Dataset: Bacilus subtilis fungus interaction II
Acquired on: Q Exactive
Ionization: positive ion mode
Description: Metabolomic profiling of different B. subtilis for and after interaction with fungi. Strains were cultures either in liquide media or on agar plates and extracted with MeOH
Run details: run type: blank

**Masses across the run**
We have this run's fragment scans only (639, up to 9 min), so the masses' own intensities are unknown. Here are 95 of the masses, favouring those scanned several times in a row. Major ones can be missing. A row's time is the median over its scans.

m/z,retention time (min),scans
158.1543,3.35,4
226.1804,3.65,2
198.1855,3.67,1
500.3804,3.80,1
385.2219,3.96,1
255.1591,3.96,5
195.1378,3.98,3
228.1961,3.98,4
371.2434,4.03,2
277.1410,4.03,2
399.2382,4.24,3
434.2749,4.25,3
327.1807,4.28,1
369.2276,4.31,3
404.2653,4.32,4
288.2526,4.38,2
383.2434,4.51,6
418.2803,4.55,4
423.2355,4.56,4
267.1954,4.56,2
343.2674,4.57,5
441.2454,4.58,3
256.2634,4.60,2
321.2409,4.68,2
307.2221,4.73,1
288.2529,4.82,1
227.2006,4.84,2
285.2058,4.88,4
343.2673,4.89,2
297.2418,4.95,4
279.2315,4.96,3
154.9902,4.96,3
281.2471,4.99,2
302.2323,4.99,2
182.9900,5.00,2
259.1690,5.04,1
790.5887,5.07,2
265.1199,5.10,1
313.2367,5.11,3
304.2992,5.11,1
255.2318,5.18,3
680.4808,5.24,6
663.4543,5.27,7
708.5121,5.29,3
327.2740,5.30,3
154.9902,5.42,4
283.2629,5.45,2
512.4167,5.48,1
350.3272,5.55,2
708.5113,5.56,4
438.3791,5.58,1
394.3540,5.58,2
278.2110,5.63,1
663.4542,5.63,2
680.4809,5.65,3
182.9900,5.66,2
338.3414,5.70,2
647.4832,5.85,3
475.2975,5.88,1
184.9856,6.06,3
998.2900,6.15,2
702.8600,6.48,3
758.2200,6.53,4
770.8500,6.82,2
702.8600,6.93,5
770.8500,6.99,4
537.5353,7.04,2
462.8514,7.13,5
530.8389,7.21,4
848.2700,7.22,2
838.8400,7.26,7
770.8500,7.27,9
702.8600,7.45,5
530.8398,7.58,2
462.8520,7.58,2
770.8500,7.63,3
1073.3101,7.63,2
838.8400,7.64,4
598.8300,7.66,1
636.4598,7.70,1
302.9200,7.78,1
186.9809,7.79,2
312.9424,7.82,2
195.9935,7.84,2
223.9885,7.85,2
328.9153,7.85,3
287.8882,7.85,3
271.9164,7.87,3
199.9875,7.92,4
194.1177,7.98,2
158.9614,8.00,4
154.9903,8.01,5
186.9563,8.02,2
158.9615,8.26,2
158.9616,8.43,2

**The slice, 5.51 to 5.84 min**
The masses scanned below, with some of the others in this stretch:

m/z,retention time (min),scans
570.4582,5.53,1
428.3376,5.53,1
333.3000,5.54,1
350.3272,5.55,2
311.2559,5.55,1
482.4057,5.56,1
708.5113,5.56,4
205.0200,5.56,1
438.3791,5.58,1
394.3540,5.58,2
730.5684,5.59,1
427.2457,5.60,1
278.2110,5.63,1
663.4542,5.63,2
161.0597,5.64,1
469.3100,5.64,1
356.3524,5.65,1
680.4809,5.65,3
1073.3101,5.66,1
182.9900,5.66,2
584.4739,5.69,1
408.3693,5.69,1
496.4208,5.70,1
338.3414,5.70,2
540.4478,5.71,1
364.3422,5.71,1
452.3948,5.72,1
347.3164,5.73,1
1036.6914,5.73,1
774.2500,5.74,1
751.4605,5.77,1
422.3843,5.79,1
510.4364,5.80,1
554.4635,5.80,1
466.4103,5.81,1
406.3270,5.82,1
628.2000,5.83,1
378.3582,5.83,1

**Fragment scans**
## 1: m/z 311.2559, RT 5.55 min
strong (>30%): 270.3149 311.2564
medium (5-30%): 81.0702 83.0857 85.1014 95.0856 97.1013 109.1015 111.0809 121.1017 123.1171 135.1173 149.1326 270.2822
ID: The ion is C19H35O3+. Confidence 1.00.
Fragment ions: m/z 81.0702 C6H9+ | m/z 83.0857 C6H11+ | m/z 85.1014 C6H13+ | m/z 95.0856 C7H11+ | m/z 97.1013 C7H13+ | m/z 109.1015 C8H13+ | m/z 111.0809 C7H11O+ | m/z 121.1017 C9H13+ | m/z 123.1171 C9H15+ | m/z 135.1173 C10H15+ | m/z 149.1326 C11H17+ | m/z 311.2564 C19H35O3+ precursor

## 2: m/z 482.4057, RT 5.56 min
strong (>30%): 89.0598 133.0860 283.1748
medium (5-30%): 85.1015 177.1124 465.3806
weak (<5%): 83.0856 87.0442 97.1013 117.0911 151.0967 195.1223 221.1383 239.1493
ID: Likely formula C25H52O7 ([M+NH4]+, ion C25H56NO7+). Confidence 0.88. Likely class: Organooxygen compounds.
Fragment ions: m/z 85.1015 C6H13+ | m/z 195.1223 C8H19O5+ | m/z 283.1748 C12H27O7+ | m/z 465.3806 C25H53O7+ (loss of NH3)
Chance of each structure for C25H52O7 [M+NH4]+: CCCCCCCCCCCCCOCCOCCOCCOCCOCCOCCO, p=0.27 | CCCCCCCCCCCC(C)OCCOCCOCCOCCOCCOCCO (in silico), p=0.08 | something else, p=0.65

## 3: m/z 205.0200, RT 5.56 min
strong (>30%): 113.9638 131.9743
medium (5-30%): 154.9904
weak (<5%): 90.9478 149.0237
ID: Likely inorganic or metal-containing ion. Confidence 0.80.

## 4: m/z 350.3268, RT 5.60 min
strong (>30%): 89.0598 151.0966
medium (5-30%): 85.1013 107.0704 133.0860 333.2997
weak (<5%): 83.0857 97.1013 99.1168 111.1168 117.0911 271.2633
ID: Tentatively 2-[2-(2-tridecoxyethoxy)ethoxy]ethanol, CCCCCCCCCCCCCOCCOCCOCCO or a related isomer (C19H40O4, [M+NH4]+). Confidence 0.56. Likely class: Organooxygen compounds.
Fragment ions: m/z 85.1013 C6H13+ | m/z 107.0704 C4H11O3+ | m/z 151.0966 C6H15O4+ | m/z 333.2997 C19H41O4+ (loss of NH3)

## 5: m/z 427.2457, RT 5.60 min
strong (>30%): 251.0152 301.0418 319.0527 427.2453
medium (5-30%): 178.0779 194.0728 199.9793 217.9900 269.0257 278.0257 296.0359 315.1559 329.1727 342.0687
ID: Tentative composition C24H36NaO5+. The call may need more than this one scan. Much of the strong signal is not assigned to this ion.

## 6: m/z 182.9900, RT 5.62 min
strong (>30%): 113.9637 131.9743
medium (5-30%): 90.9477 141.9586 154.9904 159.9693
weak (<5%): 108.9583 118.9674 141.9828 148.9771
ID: Likely inorganic or metal-containing ion. Confidence 0.80.

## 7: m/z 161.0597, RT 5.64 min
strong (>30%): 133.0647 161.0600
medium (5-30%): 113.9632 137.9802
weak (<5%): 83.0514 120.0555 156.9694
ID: Likely formula C10H8O2 ([M+H]+, ion C10H9O2+). Confidence 0.88.
Fragment ions: m/z 133.0647 C9H9O+ (loss of CO) | m/z 161.0600 C10H9O2+ precursor

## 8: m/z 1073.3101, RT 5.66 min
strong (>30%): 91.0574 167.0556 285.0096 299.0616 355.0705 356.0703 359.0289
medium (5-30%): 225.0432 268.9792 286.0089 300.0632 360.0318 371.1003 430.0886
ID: Likely siloxane background ion. Confidence 0.95.

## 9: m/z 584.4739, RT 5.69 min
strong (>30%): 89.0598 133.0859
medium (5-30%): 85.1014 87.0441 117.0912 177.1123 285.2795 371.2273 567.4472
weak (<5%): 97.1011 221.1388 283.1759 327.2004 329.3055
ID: Tentatively CCCCCCCCCCCCCCOCCOCCOCCOCCOCCOCCOCCOCCO or a related isomer (C30H62O9, [M+NH4]+). Confidence 0.65. Likely class: Organooxygen compounds.
Fragment ions: m/z 85.1014 C6H13+ | m/z 87.0441 C4H7O2+ | m/z 89.0598 C4H9O2+ | m/z 117.0912 C6H13O2+ | m/z 133.0859 C6H13O3+ | m/z 177.1123 C8H17O4+ | m/z 285.2795 C18H37O2+ | m/z 371.2273 C16H35O9+ | m/z 567.4472 C30H63O9+ (loss of NH3)

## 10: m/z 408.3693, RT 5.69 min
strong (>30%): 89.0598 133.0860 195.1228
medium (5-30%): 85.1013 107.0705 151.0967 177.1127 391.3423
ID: Tentatively 2-[2-[2-(2-tetradecoxyethoxy)ethoxy]ethoxy]ethanol, CCCCCCCCCCCCCCOCCOCCOCCOCCO or a related isomer (C22H46O5, [M+NH4]+). Confidence 0.64.
Fragment ions: m/z 85.1013 C6H13+ | m/z 107.0705 C4H11O3+ | m/z 151.0967 C6H15O4+ | m/z 195.1228 C8H19O5+ | m/z 391.3423 C22H47O5+ (loss of NH3)

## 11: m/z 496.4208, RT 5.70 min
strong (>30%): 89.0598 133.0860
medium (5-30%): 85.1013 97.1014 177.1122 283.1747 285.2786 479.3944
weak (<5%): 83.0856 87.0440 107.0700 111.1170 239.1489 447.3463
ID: Tentatively 3,6,9,12,15,18-Hexaoxadotriacontan-1-ol, CCCCCCCCCCCCCCOCCOCCOCCOCCOCCOCCO or a related isomer (C26H54O7, [M+NH4]+). Confidence 0.59. Likely class: Organooxygen compounds.
Fragment ions: m/z 85.1013 C6H13+ | m/z 97.1014 C7H13+ | m/z 283.1747 C12H27O7+ | m/z 479.3944 C26H55O7+ (loss of NH3)

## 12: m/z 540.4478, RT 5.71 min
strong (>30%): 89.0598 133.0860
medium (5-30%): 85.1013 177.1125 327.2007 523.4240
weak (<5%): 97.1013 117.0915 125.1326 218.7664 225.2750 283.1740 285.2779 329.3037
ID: Tentatively CCCCCCCCCCCCCCOCCOCCOCCOCCOCCOCCOCCO or a related isomer (C28H58O8, [M+NH4]+). Confidence 0.52. Likely class: Organooxygen compounds.
Fragment ions: m/z 85.1013 C6H13+ | m/z 117.0915 C6H13O2+ | m/z 327.2007 C14H31O8+

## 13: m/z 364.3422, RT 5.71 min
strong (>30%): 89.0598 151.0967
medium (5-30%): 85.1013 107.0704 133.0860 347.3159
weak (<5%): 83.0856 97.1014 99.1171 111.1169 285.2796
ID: Tentatively 2-[2-(2-tetradecoxyethoxy)ethoxy]ethanol, CCCCCCCCCCCCCCOCCOCCOCCO or a related isomer (C20H42O4, [M+NH4]+). Confidence 0.61.
Fragment ions: m/z 85.1013 C6H13+ | m/z 107.0704 C4H11O3+ | m/z 151.0967 C6H15O4+ | m/z 347.3159 C20H43O4+ (loss of NH3)

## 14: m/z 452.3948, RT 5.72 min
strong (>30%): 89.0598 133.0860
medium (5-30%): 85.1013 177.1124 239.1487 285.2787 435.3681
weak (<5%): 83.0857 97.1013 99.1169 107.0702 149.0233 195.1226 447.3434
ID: Tentatively CCCCCCCCCCCCCCOCCOCCOCCOCCOCCO or a related isomer (C24H50O6, [M+NH4]+). Confidence 0.55. Likely class: Organooxygen compounds.
Fragment ions: m/z 85.1013 C6H13+ | m/z 239.1487 C10H23O6+ | m/z 435.3681 C24H51O6+ (loss of NH3)

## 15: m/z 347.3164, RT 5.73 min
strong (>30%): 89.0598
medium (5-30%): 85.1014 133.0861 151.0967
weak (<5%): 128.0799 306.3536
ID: Appears at about the same time as scan 13, and the two masses fit one molecule, C20H42O4, as [M+NH4]+ there and [M+H]+ here. Likely 2-[2-(2-tetradecoxyethoxy)ethoxy]ethanol, CCCCCCCCCCCCCCOCCOCCOCCO or a close isomer (C20H42O4, [M+H]+). Confidence 0.72.
Fragment ions: m/z 85.1014 C6H13+ | m/z 151.0967 C6H15O4+

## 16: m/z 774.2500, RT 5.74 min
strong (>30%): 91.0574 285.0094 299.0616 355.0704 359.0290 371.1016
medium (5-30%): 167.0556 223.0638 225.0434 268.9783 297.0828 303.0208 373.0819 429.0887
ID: Likely siloxane background ion. Confidence 0.95.

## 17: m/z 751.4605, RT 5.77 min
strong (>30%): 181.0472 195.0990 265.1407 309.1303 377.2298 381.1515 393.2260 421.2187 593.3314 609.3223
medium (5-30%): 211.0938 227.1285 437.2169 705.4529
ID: Losses from the precursor: CH2O2 to 705.4529. Candidate ion formulas, none certain: C39H68NaO12+, score 0.22.

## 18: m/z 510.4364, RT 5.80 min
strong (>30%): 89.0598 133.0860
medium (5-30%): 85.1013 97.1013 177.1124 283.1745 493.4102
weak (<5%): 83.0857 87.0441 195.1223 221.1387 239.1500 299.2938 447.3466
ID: Tentatively CCCCCCCCCCCCCCCOCCOCCOCCOCCOCCOCCO or a related isomer (C27H56O7, [M+NH4]+). Confidence 0.51. Likely class: Organooxygen compounds.
Fragment ions: m/z 85.1013 C6H13+ | m/z 97.1013 C7H13+ | m/z 283.1745 C12H27O7+ | m/z 493.4102 C27H57O7+ (loss of NH3)

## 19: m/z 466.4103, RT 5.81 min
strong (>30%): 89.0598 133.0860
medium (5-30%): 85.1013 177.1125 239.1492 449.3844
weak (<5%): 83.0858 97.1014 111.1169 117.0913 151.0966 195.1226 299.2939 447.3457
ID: Tentatively CCCCCCCCCCCCCCCOCCOCCOCCOCCOCCO or a related isomer (C25H52O6, [M+NH4]+). Confidence 0.54. Likely class: Organooxygen compounds.
Fragment ions: m/z 85.1013 C6H13+ | m/z 97.1014 C7H13+ | m/z 239.1492 C10H23O6+ | m/z 449.3844 C25H53O6+ (loss of NH3)

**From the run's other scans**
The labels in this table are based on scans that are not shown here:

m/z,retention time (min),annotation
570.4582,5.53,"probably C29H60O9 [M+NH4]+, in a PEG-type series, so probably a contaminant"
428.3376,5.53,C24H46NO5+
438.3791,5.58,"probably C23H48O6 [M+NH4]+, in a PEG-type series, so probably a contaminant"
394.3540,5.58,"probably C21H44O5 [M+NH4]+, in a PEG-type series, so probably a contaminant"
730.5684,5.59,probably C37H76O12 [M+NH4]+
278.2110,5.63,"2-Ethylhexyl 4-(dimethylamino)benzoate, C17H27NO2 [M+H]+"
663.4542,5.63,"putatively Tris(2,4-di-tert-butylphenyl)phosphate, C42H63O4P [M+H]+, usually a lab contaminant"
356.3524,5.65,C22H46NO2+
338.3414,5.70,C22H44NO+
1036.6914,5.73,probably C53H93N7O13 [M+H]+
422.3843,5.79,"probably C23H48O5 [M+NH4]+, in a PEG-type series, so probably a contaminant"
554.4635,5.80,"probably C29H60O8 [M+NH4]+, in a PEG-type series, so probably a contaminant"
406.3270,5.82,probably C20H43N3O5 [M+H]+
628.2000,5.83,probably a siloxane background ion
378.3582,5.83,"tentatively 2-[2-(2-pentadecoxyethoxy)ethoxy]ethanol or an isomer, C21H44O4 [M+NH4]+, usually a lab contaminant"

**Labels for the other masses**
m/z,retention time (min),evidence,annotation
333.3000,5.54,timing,"probably [M+H]+ of the molecule that gives 350.3272 (tentatively 2-[2-(2-tridecoxyethoxy)ethoxy]ethanol or an isomer), usually a lab contaminant"
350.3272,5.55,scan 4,"tentatively 2-[2-(2-tridecoxyethoxy)ethoxy]ethanol or an isomer, C19H40O4 [M+NH4]+, usually a lab contaminant"
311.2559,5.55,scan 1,C19H35O3+
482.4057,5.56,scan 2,"probably C25H52O7 [M+NH4]+, in a PEG-type series, so probably a contaminant"
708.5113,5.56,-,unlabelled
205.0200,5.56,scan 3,probably an inorganic or metal-containing ion
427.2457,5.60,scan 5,tentatively C24H36NaO5+ (the spectrum may be mixed)
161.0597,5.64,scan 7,probably C10H8O2 [M+H]+
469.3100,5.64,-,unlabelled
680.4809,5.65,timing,"probably [M+NH4]+ of the molecule that gives 663.4542 (putatively Tris(2,4-di-tert-butylphenyl)phosphate), usually a lab contaminant"
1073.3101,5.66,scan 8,probably a siloxane background ion
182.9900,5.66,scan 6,probably an inorganic or metal-containing ion
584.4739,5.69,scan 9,"tentatively CCCCCCCCCCCCCCOCCOCCOCCOCCOCCOCCOCCOCCO or an isomer, C30H62O9 [M+NH4]+, usually a lab contaminant"
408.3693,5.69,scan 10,"tentatively 2-[2-[2-(2-tetradecoxyethoxy)ethoxy]ethoxy]ethanol or an isomer, C22H46O5 [M+NH4]+, usually a lab contaminant"
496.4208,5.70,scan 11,"tentatively 3,6,9,12,15,18-Hexaoxadotriacontan-1-ol or an isomer, C26H54O7 [M+NH4]+, usually a lab contaminant"
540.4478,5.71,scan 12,"tentatively CCCCCCCCCCCCCCOCCOCCOCCOCCOCCOCCOCCO or an isomer, C28H58O8 [M+NH4]+, usually a lab contaminant"
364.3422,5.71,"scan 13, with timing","probably [M+NH4]+ of the molecule that gives 347.3164 (likely 2-[2-(2-tetradecoxyethoxy)ethoxy]ethanol or an isomer), usually a lab contaminant"
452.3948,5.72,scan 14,"tentatively CCCCCCCCCCCCCCOCCOCCOCCOCCOCCO or an isomer, C24H50O6 [M+NH4]+, usually a lab contaminant"
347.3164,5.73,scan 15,"likely 2-[2-(2-tetradecoxyethoxy)ethoxy]ethanol or an isomer, C20H42O4 [M+H]+, usually a lab contaminant"
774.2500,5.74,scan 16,probably a siloxane background ion
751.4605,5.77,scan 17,unlabelled
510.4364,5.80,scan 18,"tentatively CCCCCCCCCCCCCCCOCCOCCOCCOCCOCCOCCO or an isomer, C27H56O7 [M+NH4]+, usually a lab contaminant"
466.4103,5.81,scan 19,"tentatively CCCCCCCCCCCCCCCOCCOCCOCCOCCOCCO or an isomer, C25H52O6 [M+NH4]+, usually a lab contaminant"

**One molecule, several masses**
- At 5.55 min, 2 masses probably come from one molecule, tentatively 2-[2-(2-tridecoxyethoxy)ethoxy]ethanol or an isomer (C19H40O4), usually a lab contaminant: 350.3272 [M+NH4]+ and 333.3000 [M+H]+.
- At 5.63 min, 2 masses probably come from one molecule, putatively Tris(2,4-di-tert-butylphenyl)phosphate (C42H63O4P), usually a lab contaminant: 663.4542 [M+H]+ and 680.4809 [M+NH4]+.
- At 5.73 min, 2 masses probably come from one molecule, likely 2-[2-(2-tetradecoxyethoxy)ethoxy]ethanol or an isomer (C20H42O4), usually a lab contaminant: 347.3164 [M+H]+ and 364.3422 [M+NH4]+.